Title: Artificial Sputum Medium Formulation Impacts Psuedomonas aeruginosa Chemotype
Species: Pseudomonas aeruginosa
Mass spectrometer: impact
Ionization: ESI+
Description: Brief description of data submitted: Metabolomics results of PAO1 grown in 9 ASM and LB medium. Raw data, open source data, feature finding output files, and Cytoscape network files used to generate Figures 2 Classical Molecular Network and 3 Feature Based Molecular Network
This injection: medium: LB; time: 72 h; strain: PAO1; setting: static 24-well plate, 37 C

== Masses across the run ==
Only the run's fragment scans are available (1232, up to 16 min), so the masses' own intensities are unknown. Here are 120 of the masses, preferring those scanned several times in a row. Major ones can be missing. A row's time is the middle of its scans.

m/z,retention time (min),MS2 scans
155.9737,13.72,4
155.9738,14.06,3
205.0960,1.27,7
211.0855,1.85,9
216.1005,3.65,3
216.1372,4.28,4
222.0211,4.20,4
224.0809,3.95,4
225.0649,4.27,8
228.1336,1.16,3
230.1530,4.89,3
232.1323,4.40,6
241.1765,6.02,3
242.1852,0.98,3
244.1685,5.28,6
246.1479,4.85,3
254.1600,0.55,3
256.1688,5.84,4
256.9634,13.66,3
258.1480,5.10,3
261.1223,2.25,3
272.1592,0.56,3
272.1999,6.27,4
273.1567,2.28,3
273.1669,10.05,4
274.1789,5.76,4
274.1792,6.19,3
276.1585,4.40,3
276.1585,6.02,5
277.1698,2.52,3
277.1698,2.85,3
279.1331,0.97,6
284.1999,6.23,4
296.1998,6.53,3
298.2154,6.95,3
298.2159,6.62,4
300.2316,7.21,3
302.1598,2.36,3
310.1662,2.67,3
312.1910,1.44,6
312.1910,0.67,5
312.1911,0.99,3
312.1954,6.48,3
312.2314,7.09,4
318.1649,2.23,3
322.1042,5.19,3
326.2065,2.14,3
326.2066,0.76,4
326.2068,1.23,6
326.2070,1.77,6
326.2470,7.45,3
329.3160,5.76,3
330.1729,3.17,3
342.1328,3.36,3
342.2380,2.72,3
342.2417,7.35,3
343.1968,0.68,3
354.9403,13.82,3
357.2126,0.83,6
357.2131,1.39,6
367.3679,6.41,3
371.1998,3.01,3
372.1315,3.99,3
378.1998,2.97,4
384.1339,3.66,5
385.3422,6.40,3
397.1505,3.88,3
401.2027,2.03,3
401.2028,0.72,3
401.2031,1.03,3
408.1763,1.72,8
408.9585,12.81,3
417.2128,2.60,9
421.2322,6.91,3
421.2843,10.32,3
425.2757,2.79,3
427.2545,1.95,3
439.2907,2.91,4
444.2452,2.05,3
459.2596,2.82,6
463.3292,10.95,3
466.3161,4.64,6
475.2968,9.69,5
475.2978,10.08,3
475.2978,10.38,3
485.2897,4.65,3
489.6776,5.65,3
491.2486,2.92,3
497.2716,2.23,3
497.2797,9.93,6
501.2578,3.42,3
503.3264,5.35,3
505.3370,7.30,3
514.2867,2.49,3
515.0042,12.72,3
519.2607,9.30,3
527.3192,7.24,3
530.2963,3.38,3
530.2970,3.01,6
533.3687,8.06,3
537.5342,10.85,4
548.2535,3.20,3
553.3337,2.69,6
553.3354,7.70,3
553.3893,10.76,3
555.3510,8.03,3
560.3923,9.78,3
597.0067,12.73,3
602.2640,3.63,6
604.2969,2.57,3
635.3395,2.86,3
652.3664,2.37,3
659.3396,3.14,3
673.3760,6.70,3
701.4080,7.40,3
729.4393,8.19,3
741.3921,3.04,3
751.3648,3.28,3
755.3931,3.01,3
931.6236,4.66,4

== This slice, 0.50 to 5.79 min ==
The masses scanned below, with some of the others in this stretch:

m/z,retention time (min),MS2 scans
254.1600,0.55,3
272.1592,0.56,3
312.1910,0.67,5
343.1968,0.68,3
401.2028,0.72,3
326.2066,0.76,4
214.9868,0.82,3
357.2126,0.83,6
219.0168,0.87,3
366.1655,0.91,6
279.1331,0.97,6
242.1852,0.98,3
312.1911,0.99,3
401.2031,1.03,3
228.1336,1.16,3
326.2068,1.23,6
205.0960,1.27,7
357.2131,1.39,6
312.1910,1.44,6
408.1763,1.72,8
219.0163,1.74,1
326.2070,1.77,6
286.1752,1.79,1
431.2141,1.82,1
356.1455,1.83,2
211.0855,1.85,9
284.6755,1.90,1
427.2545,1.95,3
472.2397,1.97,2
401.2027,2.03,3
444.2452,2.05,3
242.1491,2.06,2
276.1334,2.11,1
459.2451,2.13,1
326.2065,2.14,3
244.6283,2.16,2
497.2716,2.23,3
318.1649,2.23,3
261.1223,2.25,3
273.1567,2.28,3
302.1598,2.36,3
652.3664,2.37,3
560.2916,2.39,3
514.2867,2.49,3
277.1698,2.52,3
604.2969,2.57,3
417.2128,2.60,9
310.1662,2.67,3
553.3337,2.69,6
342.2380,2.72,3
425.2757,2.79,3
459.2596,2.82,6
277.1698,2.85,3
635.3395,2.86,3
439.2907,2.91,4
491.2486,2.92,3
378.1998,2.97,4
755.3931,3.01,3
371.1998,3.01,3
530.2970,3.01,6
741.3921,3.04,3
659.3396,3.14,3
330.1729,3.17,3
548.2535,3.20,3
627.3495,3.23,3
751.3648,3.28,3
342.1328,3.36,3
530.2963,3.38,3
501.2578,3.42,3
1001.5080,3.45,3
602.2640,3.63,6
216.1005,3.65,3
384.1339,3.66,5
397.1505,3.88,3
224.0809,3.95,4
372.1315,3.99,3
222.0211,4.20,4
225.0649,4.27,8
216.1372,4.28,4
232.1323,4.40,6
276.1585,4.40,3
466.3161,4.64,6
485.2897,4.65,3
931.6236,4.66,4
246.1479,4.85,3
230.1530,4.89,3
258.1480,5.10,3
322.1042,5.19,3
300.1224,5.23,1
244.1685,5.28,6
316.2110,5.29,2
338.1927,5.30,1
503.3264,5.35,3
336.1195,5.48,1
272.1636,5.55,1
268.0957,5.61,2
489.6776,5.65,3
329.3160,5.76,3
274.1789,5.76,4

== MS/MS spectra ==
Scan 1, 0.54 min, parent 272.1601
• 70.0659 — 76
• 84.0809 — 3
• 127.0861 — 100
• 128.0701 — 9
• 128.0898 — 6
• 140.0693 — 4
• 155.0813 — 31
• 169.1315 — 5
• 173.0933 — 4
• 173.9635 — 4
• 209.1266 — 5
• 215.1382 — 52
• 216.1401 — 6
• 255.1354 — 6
Tentatively Gly-Pro-Val, CC(C)C(NC(=O)C1CCCN1C(=O)CN)C(=O)O or a related isomer (C12H21N3O4, [M+H]+). Class: Polypeptides.
Peak formulas, by exact mass: 215.1382 = C10H19N2O3+ loss of C2H3NO; 209.1266 = C11H17N2O2+ loss of CH5NO2; 155.0813 = C7H11N2O2+; 128.0701 = C6H10NO2+; 127.0861 = C6H11N2O+

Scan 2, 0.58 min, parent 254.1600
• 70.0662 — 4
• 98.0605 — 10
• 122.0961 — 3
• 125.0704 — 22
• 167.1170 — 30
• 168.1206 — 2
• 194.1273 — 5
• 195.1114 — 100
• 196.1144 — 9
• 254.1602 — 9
Tentatively Verpacamide A, NC(N)=NCCCC1NC(=O)C2CCCN2C1=O or a related isomer (C11H19N5O2, [M+H]+). Class: Carboxylic acids and derivatives.
Peak formulas, by exact mass: 254.1602 = precursor; 195.1114 = C10H15N2O2+ loss of CH5N3; 194.1273 = C10H16N3O+ loss of CH4N2O; 167.1170 = C9H15N2O+ loss of C2H5N3O; 125.0704 = C6H9N2O+; 98.0605 = C5H8NO+

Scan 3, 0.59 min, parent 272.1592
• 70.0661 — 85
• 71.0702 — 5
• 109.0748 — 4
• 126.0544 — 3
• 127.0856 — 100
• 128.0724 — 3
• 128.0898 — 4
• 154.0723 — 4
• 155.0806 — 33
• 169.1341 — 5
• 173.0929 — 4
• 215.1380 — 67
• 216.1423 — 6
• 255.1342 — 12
Tentatively Gly-Pro-Val, CC(C)C(NC(=O)C1CCCN1C(=O)CN)C(=O)O or a related isomer (C12H21N3O4, [M+H]+). Class: Polypeptides.
Peak formulas, by exact mass: 255.1342 = C12H19N2O4+ loss of NH3; 215.1380 = C10H19N2O3+ loss of C2H3NO; 155.0806 = C7H11N2O2+; 127.0856 = C6H11N2O+; 109.0748 = C6H9N2+

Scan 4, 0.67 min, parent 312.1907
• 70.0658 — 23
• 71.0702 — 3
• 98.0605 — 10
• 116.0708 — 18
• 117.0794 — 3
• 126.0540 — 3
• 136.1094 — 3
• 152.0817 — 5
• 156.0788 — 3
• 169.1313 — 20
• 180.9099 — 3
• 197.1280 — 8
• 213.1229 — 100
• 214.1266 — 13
Tentatively Val-pro-pro, CC(C)C(N)C(=O)N1CCCC1C(=O)N1CCCC1C(=O)O or a related isomer (C15H25N3O4, [M+H]+). A better scan would help confirm this.
Structure candidates for C15H25N3O4 [M+H]+, most likely first: Val-pro-pro, CC(C)C(N)C(=O)N1CCCC1C(=O)N1CCCC1C(=O)O, p=0.40; CCCC(N)C(=O)N1CCCC1C(=O)N1CCCC1C(=O)O (in silico), p=0.04; none of these, p=0.56
Peak formulas, by exact mass: 213.1229 = C10H17N2O3+ loss of C5H9NO; 197.1280 = C10H17N2O2+; 152.0817 = C7H10N3O+; 116.0708 = C5H10NO2+; 98.0605 = C5H8NO+; 70.0658 = C4H8N+

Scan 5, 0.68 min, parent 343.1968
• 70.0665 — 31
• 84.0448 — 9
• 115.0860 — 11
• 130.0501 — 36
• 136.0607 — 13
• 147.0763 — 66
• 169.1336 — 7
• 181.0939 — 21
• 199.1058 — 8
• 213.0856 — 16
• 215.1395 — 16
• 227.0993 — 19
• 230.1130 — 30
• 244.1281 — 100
C15H27N4O5+; most likely C15H26N4O5 as [M+H]+. No structure assigned.
Structure candidates for C15H26N4O5 [M+H]+, most likely first: Val-Pro-Gln, CC(C)C(N)C(=O)N1CCCC1C(=O)NC(CCC(N)=O)C(=O)O, p=0.48; none of these, p=0.52
Peak formulas, by exact mass: 244.1281 = C10H18N3O4+ loss of C5H9NO; 230.1130 = C9H16N3O4+; 213.0856 = C9H13N2O4+; 199.1058 = C9H15N2O3+; 169.1336 = C9H17N2O+; 147.0763 = C5H11N2O3+; 136.0607 = C4H10NO4+; 130.0501 = C5H8NO3+; 115.0860 = C5H11N2O+; 84.0448 = C4H6NO+

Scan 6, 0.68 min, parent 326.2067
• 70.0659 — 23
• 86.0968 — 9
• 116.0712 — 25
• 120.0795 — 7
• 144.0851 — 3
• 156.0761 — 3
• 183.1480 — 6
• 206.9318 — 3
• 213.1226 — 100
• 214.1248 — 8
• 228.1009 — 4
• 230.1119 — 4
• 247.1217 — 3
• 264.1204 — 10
C16H28N3O4+; most likely C16H27N3O4 as [M+H]+. No structure assigned. A better scan would help confirm this.
Structure candidates for C16H27N3O4 [M+H]+, most likely first: Ile-Pro-Pro, CCC(C)C(N)C(=O)N1CCCC1C(=O)N1CCCC1C(=O)O, p=0.32; Leu-Pro-Pro, CC(C)CC(N)C(=O)N1CCCC1C(=O)N1CCCC1C(=O)O, p=0.27; none of these, p=0.41
Peak formulas, by exact mass: 230.1119 = C9H16N3O4+ loss of C7H12; 213.1226 = C10H17N2O3+; 183.1480 = C10H19N2O+; 120.0795 = C8H10N+; 86.0968 = C5H12N+

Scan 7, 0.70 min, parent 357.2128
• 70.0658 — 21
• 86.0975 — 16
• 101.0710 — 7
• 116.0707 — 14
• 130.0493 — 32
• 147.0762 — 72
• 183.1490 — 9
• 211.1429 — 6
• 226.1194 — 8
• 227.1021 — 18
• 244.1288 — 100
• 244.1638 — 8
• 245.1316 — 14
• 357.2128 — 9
Tentatively Ile-Pro-Gln, CCC(C)C(N)C(=O)N1CCCC1C(=O)NC(CCC(N)=O)C(=O)O or a related isomer (C16H28N4O5, [M+H]+).
Structure candidates for C16H28N4O5 [M+H]+, most likely first: Ile-Pro-Gln, CCC(C)C(N)C(=O)N1CCCC1C(=O)NC(CCC(N)=O)C(=O)O, p=0.38; Leu-Pro-Gln, CC(C)CC(N)C(=O)N1CCCC1C(=O)NC(CCC(N)=O)C(=O)O, p=0.20; none of these, p=0.42
Peak formulas, by exact mass: 357.2128 = precursor; 244.1638 = C11H22N3O3+; 244.1288 = C10H18N3O4+; 227.1021 = C10H15N2O4+; 211.1429 = C11H19N2O2+; 183.1490 = C10H19N2O+; 147.0762 = C5H11N2O3+; 130.0493 = C5H8NO3+; 116.0707 = C5H10NO2+; 101.0710 = C4H9N2O+

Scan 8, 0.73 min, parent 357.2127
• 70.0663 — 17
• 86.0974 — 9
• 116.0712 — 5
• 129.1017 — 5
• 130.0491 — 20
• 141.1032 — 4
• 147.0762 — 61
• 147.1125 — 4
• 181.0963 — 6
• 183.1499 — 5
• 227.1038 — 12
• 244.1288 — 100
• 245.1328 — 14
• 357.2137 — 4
Tentatively Ile-Pro-Gln, CCC(C)C(N)C(=O)N1CCCC1C(=O)NC(CCC(N)=O)C(=O)O or a related isomer (C16H28N4O5, [M+H]+).
Structure candidates for C16H28N4O5 [M+H]+, most likely first: Ile-Pro-Gln, CCC(C)C(N)C(=O)N1CCCC1C(=O)NC(CCC(N)=O)C(=O)O, p=0.38; Leu-Pro-Gln, CC(C)CC(N)C(=O)N1CCCC1C(=O)NC(CCC(N)=O)C(=O)O, p=0.20; none of these, p=0.42
Peak formulas, by exact mass: 357.2137 = precursor; 244.1288 = C10H18N3O4+; 227.1038 = C13H13N3O+•; 181.0963 = C9H13N2O2+; 147.1125 = C6H15N2O2+; 147.0762 = C5H11N2O3+; 130.0491 = C5H8NO3+; 129.1017 = C6H13N2O+

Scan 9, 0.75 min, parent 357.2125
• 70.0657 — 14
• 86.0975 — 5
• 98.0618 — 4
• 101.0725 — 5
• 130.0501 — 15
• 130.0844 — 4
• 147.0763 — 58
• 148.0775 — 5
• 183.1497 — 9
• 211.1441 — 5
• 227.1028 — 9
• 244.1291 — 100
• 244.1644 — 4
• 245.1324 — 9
Tentatively Ile-Pro-Gln, CCC(C)C(N)C(=O)N1CCCC1C(=O)NC(CCC(N)=O)C(=O)O or a related isomer (C16H28N4O5, [M+H]+).
Structure candidates for C16H28N4O5 [M+H]+, most likely first: Ile-Pro-Gln, CCC(C)C(N)C(=O)N1CCCC1C(=O)NC(CCC(N)=O)C(=O)O, p=0.38; Leu-Pro-Gln, CC(C)CC(N)C(=O)N1CCCC1C(=O)NC(CCC(N)=O)C(=O)O, p=0.20; none of these, p=0.42
Peak formulas, by exact mass: 244.1291 = C10H18N3O4+; 227.1028 = C10H15N2O4+; 211.1441 = C11H19N2O2+; 147.0763 = C5H11N2O3+; 130.0501 = C5H8NO3+; 70.0657 = C4H8N+

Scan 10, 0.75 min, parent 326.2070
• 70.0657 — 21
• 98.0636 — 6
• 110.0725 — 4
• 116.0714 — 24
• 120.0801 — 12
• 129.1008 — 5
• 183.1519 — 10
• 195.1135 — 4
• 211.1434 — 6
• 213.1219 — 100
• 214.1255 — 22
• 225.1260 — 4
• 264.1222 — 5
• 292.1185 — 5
C16H28N3O4+; most likely C16H27N3O4 as [M+H]+. No structure assigned. A better scan would help confirm this.
Structure candidates for C16H27N3O4 [M+H]+, most likely first: Ile-Pro-Pro, CCC(C)C(N)C(=O)N1CCCC1C(=O)N1CCCC1C(=O)O, p=0.29; Leu-Pro-Pro, CC(C)CC(N)C(=O)N1CCCC1C(=O)N1CCCC1C(=O)O, p=0.29; none of these, p=0.42
Peak formulas, by exact mass: 213.1219 = C10H17N2O3+; 211.1434 = C11H19N2O2+; 129.1008 = C6H13N2O+; 120.0801 = C8H10N+; 70.0657 = C4H8N+

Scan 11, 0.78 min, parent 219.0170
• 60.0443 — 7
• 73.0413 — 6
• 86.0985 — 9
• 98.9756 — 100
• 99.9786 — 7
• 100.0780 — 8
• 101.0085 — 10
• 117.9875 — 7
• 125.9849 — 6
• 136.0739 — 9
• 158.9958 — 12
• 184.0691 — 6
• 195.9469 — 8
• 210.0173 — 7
Likely inorganic or metal-containing ion. A better scan would help confirm this.

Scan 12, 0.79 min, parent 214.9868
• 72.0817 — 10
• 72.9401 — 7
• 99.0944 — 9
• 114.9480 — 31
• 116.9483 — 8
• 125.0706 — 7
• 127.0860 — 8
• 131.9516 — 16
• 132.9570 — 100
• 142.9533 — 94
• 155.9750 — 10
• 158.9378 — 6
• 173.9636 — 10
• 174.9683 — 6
Likely inorganic or metal-containing ion.

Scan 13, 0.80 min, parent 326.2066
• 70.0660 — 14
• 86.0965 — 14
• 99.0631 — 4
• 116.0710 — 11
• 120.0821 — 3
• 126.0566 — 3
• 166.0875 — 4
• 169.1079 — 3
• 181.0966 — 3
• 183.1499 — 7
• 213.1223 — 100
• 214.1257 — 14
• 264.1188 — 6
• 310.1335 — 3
C16H28N3O4+; most likely C16H27N3O4 as [M+H]+. No structure assigned. A better scan would help confirm this.
Structure candidates for C16H27N3O4 [M+H]+, most likely first: Ile-Pro-Pro, CCC(C)C(N)C(=O)N1CCCC1C(=O)N1CCCC1C(=O)O, p=0.30; Leu-Pro-Pro, CC(C)CC(N)C(=O)N1CCCC1C(=O)N1CCCC1C(=O)O, p=0.25; Pro-Ile-Pro, CCC(C)C(NC(=O)C1CCCN1)C(=O)N1CCCC1C(=O)O, p=0.03; none of these, p=0.42
Peak formulas, by exact mass: 213.1223 = C10H17N2O3+; 116.0710 = C5H10NO2+; 86.0965 = C5H12N+

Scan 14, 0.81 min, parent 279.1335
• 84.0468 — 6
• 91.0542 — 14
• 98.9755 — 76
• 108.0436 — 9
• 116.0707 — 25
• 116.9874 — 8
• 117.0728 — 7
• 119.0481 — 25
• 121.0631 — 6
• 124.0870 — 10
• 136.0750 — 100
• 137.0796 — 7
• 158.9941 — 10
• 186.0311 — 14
Tentatively tyrosyl-proline, NC(Cc1ccc(O)cc1)C(=O)N1CCCC1C(=O)O or a related isomer (C14H18N2O4, [M+H]+). Class: Carboxylic acids and derivatives.
Peak formulas, by exact mass: 186.0311 = C11H6O3+•; 136.0750 = C8H10NO+; 119.0481 = C8H7O+; 116.0707 = C5H10NO2+; 108.0436 = C6H6NO+; 91.0542 = C7H7+

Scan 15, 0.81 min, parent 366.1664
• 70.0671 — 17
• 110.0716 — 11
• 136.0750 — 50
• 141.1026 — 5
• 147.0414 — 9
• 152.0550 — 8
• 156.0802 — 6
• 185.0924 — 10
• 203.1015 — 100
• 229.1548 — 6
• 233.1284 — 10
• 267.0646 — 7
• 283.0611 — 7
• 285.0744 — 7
Tentative composition C20H25NNaO4+. Some main peaks are unassigned, so the spectrum may be mixed.

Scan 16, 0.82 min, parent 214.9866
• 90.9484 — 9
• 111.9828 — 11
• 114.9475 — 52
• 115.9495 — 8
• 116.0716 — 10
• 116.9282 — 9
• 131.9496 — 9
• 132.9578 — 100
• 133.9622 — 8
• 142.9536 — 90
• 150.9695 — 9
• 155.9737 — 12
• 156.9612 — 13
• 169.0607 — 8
Likely inorganic or metal-containing ion.

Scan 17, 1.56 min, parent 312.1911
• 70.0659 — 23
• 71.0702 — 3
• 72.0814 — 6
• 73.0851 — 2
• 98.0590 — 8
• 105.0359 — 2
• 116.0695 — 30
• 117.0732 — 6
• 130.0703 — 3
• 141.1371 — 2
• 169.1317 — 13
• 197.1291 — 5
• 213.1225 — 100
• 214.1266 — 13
Tentatively Val-pro-pro, CC(C)C(N)C(=O)N1CCCC1C(=O)N1CCCC1C(=O)O or a related isomer (C15H25N3O4, [M+H]+). A better scan would help confirm this.
Structure candidates for C15H25N3O4 [M+H]+, most likely first: Val-pro-pro, CC(C)C(N)C(=O)N1CCCC1C(=O)N1CCCC1C(=O)O, p=0.46; Pro-Val-Pro, CC(C)C(NC(=O)C1CCCN1)C(=O)N1CCCC1C(=O)O, p=0.05; none of these, p=0.49
Peak formulas, by exact mass: 213.1225 = C10H17N2O3+ loss of C5H9NO; 116.0695 = C5H10NO2+; 98.0590 = C5H8NO+; 72.0814 = C4H10N+

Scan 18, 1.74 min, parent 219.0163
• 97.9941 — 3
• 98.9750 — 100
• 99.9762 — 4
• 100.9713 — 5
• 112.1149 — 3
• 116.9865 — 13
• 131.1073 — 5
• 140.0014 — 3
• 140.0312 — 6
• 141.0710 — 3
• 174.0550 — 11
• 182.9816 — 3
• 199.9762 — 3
Likely inorganic or metal-containing ion.

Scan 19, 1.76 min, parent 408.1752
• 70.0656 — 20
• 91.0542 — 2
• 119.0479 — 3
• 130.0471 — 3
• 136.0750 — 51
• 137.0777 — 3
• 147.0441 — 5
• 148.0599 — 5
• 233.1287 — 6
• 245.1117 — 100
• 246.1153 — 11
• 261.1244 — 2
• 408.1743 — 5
Likely Tyr-Pro-Glu, NC(Cc1ccc(O)cc1)C(=O)N1CCCC1C(=O)NC(CCC(=O)O)C(=O)O or a close isomer (C19H25N3O7, [M+H]+). Class: Polypeptides.
Peak formulas, by exact mass: 408.1743 = precursor; 245.1117 = C10H17N2O5+; 233.1287 = C13H17N2O2+; 148.0599 = C5H10NO4+; 147.0441 = C9H7O2+; 136.0750 = C8H10NO+; 70.0656 = C4H8N+

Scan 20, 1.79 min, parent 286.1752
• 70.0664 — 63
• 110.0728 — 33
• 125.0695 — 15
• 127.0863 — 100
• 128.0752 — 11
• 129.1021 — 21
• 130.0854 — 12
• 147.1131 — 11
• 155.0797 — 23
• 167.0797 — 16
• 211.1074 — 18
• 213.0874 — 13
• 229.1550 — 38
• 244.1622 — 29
Tentative composition C13H24N3O4+.
Structure candidates for C13H23N3O4 [M+H]+, most likely first: Gly-Pro-Leu, CC(C)CC(NC(=O)C1CCCN1C(=O)CN)C(=O)O, p=0.21; Gly-Pro-Ile, CCC(C)C(NC(=O)C1CCCN1C(=O)CN)C(=O)O, p=0.17; Leu-Pro-Gly, CC(C)CC(N)C(=O)N1CCCC1C(=O)NCC(=O)O, p=0.07; none of these, p=0.55
Peak formulas, by exact mass: 211.1074 = C10H15N2O3+ loss of C3H9NO; 147.1131 = C6H15N2O2+; 130.0854 = C6H12NO2+; 129.1021 = C6H13N2O+; 127.0863 = C6H11N2O+; 125.0695 = C6H9N2O+

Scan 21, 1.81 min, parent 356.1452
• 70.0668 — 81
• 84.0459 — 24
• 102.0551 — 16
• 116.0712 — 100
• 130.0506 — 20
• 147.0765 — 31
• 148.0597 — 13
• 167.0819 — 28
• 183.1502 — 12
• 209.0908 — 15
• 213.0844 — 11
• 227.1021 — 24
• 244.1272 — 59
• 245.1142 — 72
C15H22N3O7+; most likely C15H21N3O7 as [M+H]+. No structure assigned.

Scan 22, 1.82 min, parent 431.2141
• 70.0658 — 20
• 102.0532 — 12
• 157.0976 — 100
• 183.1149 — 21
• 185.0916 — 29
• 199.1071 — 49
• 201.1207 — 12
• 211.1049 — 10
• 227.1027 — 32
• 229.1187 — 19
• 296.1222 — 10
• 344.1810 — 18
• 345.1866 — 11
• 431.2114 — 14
C18H31N4O8+; most likely C18H30N4O8 as [M+H]+. No structure assigned.

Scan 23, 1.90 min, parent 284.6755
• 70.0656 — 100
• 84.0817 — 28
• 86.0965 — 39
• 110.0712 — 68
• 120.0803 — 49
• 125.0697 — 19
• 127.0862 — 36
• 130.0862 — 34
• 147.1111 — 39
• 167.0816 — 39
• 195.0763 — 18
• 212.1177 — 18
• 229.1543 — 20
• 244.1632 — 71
Fragments with one fitting formula: 70.0656 C4H8N+. Possible markers: 70.0656 (proline immonium). No formula scored well. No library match.

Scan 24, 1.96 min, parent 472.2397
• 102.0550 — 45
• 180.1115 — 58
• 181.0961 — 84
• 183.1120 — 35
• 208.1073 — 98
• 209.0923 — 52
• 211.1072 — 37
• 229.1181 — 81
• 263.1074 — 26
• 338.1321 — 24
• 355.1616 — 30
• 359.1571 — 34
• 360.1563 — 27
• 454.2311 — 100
C20H34N5O8+; most likely C20H33N5O8 as [M+H]+. No structure assigned.
Structure candidates for C20H33N5O8 [M+H]+, most likely first: CC(C)C(NC(=O)C(CCC(=O)O)NC(=O)C1CCCN1C(=O)C(N)CCC(N)=O)C(=O)O (in silico), p=0.15; none of these, p=0.85
Peak formulas, by exact mass: 338.1321 = C15H20N3O6+; 229.1181 = C10H17N2O4+; 211.1072 = C10H15N2O3+; 209.0923 = C10H13N2O3+; 208.1073 = C10H14N3O2+; 183.1120 = C9H15N2O2+; 181.0961 = C9H13N2O2+; 180.1115 = C9H14N3O+; 102.0550 = C4H8NO2+

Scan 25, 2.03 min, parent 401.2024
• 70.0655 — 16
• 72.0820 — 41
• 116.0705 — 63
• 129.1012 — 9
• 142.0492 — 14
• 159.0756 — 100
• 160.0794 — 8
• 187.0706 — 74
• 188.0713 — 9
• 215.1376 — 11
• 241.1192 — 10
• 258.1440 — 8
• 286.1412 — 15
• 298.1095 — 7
C17H29N4O7+; most likely C17H28N4O7 as [M+H]+. No structure assigned.
Peak formulas, by exact mass: 258.1440 = C11H20N3O4+; 241.1192 = C14H15N3O+•; 215.1376 = C10H19N2O3+; 187.0706 = C7H11N2O4+; 159.0756 = C6H11N2O3+; 142.0492 = C6H8NO3+; 129.1012 = C6H13N2O+; 116.0705 = C5H10NO2+; 70.0655 = C4H8N+

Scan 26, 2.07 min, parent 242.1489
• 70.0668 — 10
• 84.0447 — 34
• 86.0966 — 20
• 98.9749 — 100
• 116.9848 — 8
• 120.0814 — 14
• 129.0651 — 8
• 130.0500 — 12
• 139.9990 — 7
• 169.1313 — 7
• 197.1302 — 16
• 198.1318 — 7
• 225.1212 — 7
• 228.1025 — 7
Fragments with one fitting formula: 130.0500 C5H8NO3+, 129.0651 C5H9N2O2+, 86.0966 C5H12N+, 84.0447 C4H6NO+. Possible markers: 86.0966 (leucine or isoleucine immonium), 84.0447 (glutamate or glutamine fragment). No formula scored well. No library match.

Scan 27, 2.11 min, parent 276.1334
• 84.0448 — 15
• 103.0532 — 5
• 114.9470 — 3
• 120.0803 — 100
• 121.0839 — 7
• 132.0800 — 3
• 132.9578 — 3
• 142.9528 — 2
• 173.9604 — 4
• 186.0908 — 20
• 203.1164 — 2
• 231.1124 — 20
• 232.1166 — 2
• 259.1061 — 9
Tentatively Cyclo(S-Phe-S-Gln), NC(=O)CCC1NC(=O)C(Cc2ccccc2)NC1=O or a related isomer (C14H17N3O3, [M+H]+).
Peak formulas, by exact mass: 259.1061 = C14H15N2O3+ loss of NH3; 231.1124 = C13H15N2O2+ loss of CH3NO; 186.0908 = C12H12NO+ loss of C2H6N2O2; 120.0803 = C8H10N+; 103.0532 = C8H7+; 84.0448 = C4H6NO+

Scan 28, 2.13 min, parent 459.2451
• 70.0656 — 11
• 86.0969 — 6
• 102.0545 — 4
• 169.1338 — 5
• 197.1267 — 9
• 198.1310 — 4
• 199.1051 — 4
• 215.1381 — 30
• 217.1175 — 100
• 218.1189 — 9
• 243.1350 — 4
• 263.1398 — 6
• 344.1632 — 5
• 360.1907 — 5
C20H35N4O8+; most likely C20H34N4O8 as [M+H]+. No structure assigned. A better scan would help confirm this.
Structure candidates for C20H34N4O8 [M+H]+, most likely first: CCC(C)C(NC(=O)C(N)CCC(=O)O)C(=O)N1CCCC1C(=O)NC(C(=O)O)C(C)O (in silico), p=0.06; CC(C)CC(NC(=O)C(N)CCC(=O)O)C(=O)N1CCCC1C(=O)NC(C(=O)O)C(C)O (in silico), p=0.04; none of these, p=0.90
Peak formulas, by exact mass: 360.1907 = C19H26N3O4+; 217.1175 = C9H17N2O4+; 215.1381 = C10H19N2O3+; 197.1267 = C10H17N2O2+; 169.1338 = C9H17N2O+; 102.0545 = C4H8NO2+; 86.0969 = C5H12N+; 70.0656 = C4H8N+

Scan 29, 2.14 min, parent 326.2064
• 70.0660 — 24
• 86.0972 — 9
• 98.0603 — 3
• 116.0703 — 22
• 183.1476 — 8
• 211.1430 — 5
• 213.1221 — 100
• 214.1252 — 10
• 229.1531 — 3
Tentatively Ile-Pro-Pro, CCC(C)C(N)C(=O)N1CCCC1C(=O)N1CCCC1C(=O)O or a related isomer (C16H27N3O4, [M+H]+). Class: Polypeptides.
Structure candidates for C16H27N3O4 [M+H]+, most likely first: Ile-Pro-Pro, CCC(C)C(N)C(=O)N1CCCC1C(=O)N1CCCC1C(=O)O, p=0.34; Leu-Pro-Pro, CC(C)CC(N)C(=O)N1CCCC1C(=O)N1CCCC1C(=O)O, p=0.30; none of these, p=0.36
Peak formulas, by exact mass: 213.1221 = C10H17N2O3+; 211.1430 = C11H19N2O2+; 183.1476 = C10H19N2O+; 116.0703 = C5H10NO2+

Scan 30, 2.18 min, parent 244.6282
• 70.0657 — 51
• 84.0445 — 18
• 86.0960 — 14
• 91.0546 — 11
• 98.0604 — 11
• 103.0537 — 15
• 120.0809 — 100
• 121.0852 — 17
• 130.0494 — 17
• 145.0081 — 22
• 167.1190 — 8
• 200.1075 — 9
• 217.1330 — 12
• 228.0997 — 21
No formula scored well. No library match.

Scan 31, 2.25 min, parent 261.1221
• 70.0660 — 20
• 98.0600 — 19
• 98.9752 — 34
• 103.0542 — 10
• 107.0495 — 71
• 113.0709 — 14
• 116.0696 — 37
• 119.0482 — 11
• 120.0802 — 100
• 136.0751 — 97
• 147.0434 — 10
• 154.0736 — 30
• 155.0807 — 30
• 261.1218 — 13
Likely cyclo(tyrosyl-prolyl), O=C1NC(Cc2ccc(O)cc2)C(=O)N2CCCC12 or a close isomer (C14H16N2O3, [M+H]+). Class: Carboxylic acids and derivatives.
Peak formulas, by exact mass: 261.1218 = precursor; 155.0807 = C7H11N2O2+; 154.0736 = C7H10N2O2+•; 147.0434 = C9H7O2+; 136.0751 = C8H10NO+; 120.0802 = C8H10N+; 119.0482 = C8H7O+; 116.0696 = C5H10NO2+; 113.0709 = C5H9N2O+; 107.0495 = C7H7O+; 103.0542 = C8H7+; 98.0600 = C5H8NO+

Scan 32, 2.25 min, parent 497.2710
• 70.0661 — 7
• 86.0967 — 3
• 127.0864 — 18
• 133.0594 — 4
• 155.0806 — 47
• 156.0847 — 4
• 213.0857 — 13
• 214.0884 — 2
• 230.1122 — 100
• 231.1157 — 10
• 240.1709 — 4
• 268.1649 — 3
Tentatively CCC(C)C(NC(=O)C1CCCN1C(=O)CN)C(=O)N1CCCC1C(=O)NC(CC(N)=O)C(=O)O or a related isomer (C22H36N6O7, [M+H]+).
Peak formulas, by exact mass: 230.1122 = C9H16N3O4+; 213.0857 = C9H13N2O4+; 155.0806 = C7H11N2O2+; 127.0864 = C6H11N2O+

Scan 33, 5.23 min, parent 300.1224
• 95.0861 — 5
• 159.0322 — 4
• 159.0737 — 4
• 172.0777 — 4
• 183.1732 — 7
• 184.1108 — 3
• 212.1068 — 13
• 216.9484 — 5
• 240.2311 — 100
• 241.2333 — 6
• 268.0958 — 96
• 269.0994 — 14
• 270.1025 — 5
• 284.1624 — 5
Ion formula C17H18NO4+; adduct and structure open. A better scan would help confirm this. Some main peaks are unassigned, so the spectrum may be mixed.

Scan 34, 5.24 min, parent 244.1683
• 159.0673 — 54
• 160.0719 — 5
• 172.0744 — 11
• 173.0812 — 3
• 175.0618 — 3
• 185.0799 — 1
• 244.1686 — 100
C16H22NO+; most likely C16H21NO as [M+H]+. No structure assigned. A better scan would help confirm this.
Structure candidates for C16H21NO [M+H]+, most likely first: HHQ, CCCCCCCc1cc(=O)c2ccccc2[nH]1, p=0.18; 2-(5-methylhexyl)-1H-quinolin-4-one, CC(C)CCCCc1cc(=O)c2ccccc2[nH]1, p=0.16; none of these, p=0.66
Peak formulas, by exact mass: 244.1686 = precursor; 172.0744 = C11H10NO+ loss of C5H12; 159.0673 = C10H9NO+•

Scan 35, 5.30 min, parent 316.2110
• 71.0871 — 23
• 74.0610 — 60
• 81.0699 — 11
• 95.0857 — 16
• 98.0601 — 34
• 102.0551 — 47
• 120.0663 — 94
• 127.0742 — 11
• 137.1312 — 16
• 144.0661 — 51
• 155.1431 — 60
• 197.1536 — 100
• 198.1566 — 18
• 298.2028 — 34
Tentatively 4-hydroxy-2-(3-oxododecanoylamino)butanoic acid, CCCCCCCCCC(=O)CC(=O)NC(CCO)C(=O)O or a related isomer (C16H29NO5, [M+H]+). A better scan would help confirm this.
Structure candidates for C16H29NO5 [M+H]+, most likely first: 4-hydroxy-2-(3-oxododecanoylamino)butanoic acid, CCCCCCCCCC(=O)CC(=O)NC(CCO)C(=O)O, p=0.19; none of these, p=0.81
Peak formulas, by exact mass: 197.1536 = C12H21O2+; 155.1431 = C10H19O+; 137.1312 = C10H17+; 127.0742 = C7H11O2+; 102.0551 = C4H8NO2+; 98.0601 = C5H8NO+; 95.0857 = C7H11+; 81.0699 = C6H9+

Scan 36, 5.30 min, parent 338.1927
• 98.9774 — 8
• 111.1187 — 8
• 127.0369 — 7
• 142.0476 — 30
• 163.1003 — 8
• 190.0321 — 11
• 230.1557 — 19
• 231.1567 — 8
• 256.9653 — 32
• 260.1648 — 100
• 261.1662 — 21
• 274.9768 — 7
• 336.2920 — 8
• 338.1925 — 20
Appears at about the same time as scan 35, and together they fit one molecule, C16H29NO5, as [M+H]+ there and [M+Na]+ here. Tentatively 4-hydroxy-2-(3-oxododecanoylamino)butanoic acid, CCCCCCCCCC(=O)CC(=O)NC(CCO)C(=O)O or a related isomer (C16H29NO5, [M+Na]+). This ion alone may not settle the call.
Peak formulas, by exact mass: 338.1925 = precursor; 260.1648 = C16H22NO2+; 142.0476 = C4H9NNaO3+; 127.0369 = C4H8NaO3+

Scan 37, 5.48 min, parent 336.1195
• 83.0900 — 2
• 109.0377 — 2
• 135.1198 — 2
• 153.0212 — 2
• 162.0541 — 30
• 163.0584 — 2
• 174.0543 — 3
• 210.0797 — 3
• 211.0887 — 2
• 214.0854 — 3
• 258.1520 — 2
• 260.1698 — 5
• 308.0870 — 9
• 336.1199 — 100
C18H19NNaO4+; most likely C18H19NO4 as [M+Na]+. No structure assigned. A better scan would help confirm this.
Structure candidates for C18H19NO4 [M+Na]+, most likely first: 2-[4-(Diethylamino)-2-hydroxybenzoyl]benzoic acid, CCN(CC)c1ccc(C(=O)c2ccccc2C(=O)O)c(O)c1, p=0.17; ethyl 4-[[2-(4-methylphenoxy)acetyl]amino]benzoate, CCOC(=O)c1ccc(NC(=O)COc2ccc(C)cc2)cc1, p=0.05; none of these, p=0.78
Peak formulas, by exact mass: 336.1199 = precursor; 308.0870 = C16H15NNaO4+ loss of C2H4; 214.0854 = C13H12NO2+; 174.0543 = C10H8NO2+; 162.0541 = C9H8NO2+

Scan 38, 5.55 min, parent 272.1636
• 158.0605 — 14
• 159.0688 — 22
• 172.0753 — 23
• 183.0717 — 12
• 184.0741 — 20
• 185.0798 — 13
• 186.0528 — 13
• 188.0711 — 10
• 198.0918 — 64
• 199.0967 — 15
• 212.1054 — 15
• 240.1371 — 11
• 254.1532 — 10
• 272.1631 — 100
Neutral losses: H2O to 254.1532, CH4O to 240.1371. No formula scored well. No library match.

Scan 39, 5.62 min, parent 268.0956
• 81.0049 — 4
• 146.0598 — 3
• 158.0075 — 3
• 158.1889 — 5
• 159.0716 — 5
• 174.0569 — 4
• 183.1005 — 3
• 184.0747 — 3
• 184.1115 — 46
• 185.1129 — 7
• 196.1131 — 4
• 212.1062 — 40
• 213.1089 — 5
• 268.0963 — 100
Ion formula C16H14NO3+; adduct and structure open. A better scan would help confirm this.
Structure candidates for C16H15NO4 [M+H-H2O]+, most likely first: Coumarin 343, O=C(O)c1cc2cc3c4c(c2oc1=O)CCCN4CCC3, p=0.29; none of these, p=0.71
Peak formulas, by exact mass: 268.0963 = precursor; 212.1062 = C14H14NO+ loss of C2O2; 184.1115 = C13H14N+ loss of C3O3; 184.0747 = C12H10NO+ loss of C4H4O2; 146.0598 = C9H8NO+

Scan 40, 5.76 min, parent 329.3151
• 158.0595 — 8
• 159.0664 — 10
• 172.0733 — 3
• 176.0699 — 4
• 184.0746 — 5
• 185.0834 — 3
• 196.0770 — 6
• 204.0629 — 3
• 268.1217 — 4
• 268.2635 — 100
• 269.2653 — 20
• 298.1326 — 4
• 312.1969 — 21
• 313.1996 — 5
Tentatively N,N-dimethyl-3-(tetradecanoylamino)propan-1-amine oxide, CCCCCCCCCCCCCC(=O)NCCC[N+](C)(C)[O-] or a related isomer (C19H40N2O2, [M+H]+).
Peak formulas, by exact mass: 268.2635 = C17H34NO+ loss of C2H7NO

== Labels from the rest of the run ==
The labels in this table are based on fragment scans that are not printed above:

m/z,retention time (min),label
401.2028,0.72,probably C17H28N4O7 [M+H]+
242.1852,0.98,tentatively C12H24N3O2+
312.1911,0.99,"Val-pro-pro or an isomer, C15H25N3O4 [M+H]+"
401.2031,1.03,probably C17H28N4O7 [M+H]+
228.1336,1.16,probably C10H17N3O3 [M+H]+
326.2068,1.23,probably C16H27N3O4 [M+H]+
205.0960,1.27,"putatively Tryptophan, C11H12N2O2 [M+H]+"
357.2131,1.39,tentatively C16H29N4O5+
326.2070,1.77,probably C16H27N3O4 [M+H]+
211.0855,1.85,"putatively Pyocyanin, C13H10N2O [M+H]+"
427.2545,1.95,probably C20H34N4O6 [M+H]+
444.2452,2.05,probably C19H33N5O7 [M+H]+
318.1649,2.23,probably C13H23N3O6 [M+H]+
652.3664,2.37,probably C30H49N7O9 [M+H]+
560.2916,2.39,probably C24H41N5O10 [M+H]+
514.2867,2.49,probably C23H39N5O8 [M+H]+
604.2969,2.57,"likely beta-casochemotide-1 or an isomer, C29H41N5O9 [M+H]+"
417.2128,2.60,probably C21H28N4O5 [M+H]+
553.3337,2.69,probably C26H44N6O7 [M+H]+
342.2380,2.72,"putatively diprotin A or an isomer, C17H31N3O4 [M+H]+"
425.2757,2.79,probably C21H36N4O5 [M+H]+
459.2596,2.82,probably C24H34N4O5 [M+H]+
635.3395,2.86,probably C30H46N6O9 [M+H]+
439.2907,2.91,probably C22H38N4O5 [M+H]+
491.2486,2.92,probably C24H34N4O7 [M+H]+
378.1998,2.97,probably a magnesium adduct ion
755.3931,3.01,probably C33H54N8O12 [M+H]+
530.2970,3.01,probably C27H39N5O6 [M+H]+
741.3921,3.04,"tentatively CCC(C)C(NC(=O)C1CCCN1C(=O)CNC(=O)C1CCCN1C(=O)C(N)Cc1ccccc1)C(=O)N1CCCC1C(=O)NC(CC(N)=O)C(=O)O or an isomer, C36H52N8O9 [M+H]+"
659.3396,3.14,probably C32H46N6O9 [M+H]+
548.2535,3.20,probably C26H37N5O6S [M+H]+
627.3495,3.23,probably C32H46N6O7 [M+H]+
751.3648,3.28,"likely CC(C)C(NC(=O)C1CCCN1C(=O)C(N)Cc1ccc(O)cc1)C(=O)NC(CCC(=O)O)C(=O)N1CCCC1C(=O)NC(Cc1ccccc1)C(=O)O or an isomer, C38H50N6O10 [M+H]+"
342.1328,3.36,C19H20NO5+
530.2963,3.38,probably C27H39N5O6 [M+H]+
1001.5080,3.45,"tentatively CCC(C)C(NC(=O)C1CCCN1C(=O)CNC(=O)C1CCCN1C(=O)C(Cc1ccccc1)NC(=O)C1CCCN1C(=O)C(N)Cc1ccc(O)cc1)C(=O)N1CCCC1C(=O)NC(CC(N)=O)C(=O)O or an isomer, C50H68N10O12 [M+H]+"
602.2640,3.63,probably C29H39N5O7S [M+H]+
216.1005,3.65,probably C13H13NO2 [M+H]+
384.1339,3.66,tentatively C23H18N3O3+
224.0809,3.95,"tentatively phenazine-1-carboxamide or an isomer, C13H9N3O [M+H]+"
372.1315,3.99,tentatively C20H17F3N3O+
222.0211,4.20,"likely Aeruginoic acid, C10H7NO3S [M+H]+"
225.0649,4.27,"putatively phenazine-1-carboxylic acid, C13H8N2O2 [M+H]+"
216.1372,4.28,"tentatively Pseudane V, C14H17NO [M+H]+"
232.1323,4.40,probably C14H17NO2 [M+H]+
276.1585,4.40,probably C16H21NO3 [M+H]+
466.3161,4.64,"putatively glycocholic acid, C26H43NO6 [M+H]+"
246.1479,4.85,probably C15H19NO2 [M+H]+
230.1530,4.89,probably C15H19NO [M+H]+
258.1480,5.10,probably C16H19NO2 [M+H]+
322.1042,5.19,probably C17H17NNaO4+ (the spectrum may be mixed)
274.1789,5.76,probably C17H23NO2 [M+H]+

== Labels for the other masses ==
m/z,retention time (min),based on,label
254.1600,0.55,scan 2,"tentatively Verpacamide A or an isomer, C11H19N5O2 [M+H]+"
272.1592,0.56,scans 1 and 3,"tentatively Gly-Pro-Val or an isomer, C12H21N3O4 [M+H]+"
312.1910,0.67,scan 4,"tentatively Val-pro-pro or an isomer, C15H25N3O4 [M+H]+"
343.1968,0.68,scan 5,probably C15H26N4O5 [M+H]+
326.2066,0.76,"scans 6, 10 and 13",probably C16H27N3O4 [M+H]+
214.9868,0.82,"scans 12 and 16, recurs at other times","probably an inorganic or metal-containing ion (perhaps background, or a peak's tail)"
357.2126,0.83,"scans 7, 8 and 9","tentatively Ile-Pro-Gln or an isomer, C16H28N4O5 [M+H]+"
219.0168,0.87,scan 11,probably an inorganic or metal-containing ion
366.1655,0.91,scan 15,tentatively C20H25NNaO4+ (the spectrum may be mixed)
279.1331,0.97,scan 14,"tentatively tyrosyl-proline or an isomer, C14H18N2O4 [M+H]+"
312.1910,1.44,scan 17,"tentatively Val-pro-pro or an isomer, C15H25N3O4 [M+H]+"
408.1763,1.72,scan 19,"likely Tyr-Pro-Glu or an isomer, C19H25N3O7 [M+H]+"
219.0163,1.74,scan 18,probably an inorganic or metal-containing ion
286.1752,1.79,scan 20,tentatively C13H24N3O4+
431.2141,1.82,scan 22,probably C18H30N4O8 [M+H]+
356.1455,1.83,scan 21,probably C15H21N3O7 [M+H]+
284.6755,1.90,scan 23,unassigned
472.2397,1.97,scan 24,probably C20H33N5O8 [M+H]+
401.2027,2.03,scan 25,probably C17H28N4O7 [M+H]+
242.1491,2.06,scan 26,unassigned
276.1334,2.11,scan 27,"tentatively Cyclo(S-Phe-S-Gln) or an isomer, C14H17N3O3 [M+H]+"
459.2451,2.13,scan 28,probably C20H34N4O8 [M+H]+
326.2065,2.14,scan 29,"tentatively Ile-Pro-Pro or an isomer, C16H27N3O4 [M+H]+"
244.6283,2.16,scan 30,unassigned
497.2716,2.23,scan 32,"tentatively CCC(C)C(NC(=O)C1CCCN1C(=O)CN)C(=O)N1CCCC1C(=O)NC(CC(N)=O)C(=O)O or an isomer, C22H36N6O7 [M+H]+"
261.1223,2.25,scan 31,"likely cyclo(tyrosyl-prolyl) or an isomer, C14H16N2O3 [M+H]+"
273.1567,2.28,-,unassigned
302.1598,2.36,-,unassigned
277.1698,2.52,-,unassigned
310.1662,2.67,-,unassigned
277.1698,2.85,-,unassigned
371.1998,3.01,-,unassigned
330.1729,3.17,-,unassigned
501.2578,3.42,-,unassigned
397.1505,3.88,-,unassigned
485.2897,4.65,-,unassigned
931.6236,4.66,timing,probably [2M+H]+ of the molecule that gives 466.3161 (putatively glycocholic acid)
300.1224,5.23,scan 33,probably C17H18NO4+ (the spectrum may be mixed)
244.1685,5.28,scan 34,probably C16H21NO [M+H]+
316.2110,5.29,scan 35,"tentatively 4-hydroxy-2-(3-oxododecanoylamino)butanoic acid or an isomer, C16H29NO5 [M+H]+"
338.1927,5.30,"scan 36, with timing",probably [M+Na]+ of the molecule that gives 316.2110 (C16H29NO5)
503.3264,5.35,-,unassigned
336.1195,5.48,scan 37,probably C18H19NO4 [M+Na]+
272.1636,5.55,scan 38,unassigned
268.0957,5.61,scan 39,probably C16H14NO3+
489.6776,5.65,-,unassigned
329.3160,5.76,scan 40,"tentatively N,N-dimethyl-3-(tetradecanoylamino)propan-1-amine oxide or an isomer, C19H40N2O2 [M+H]+, usually a lab contaminant"

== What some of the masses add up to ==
- At 4.64 min, 2 masses probably come from one molecule, putatively glycocholic acid (C26H43NO6): 466.3161 [M+H]+ and 931.6236 [2M+H]+.
- At 5.29 min, 2 masses probably come from one molecule, tentatively 4-hydroxy-2-(3-oxododecanoylamino)butanoic acid or an isomer (C16H29NO5): 316.2110 [M+H]+ and 338.1927 [M+Na]+.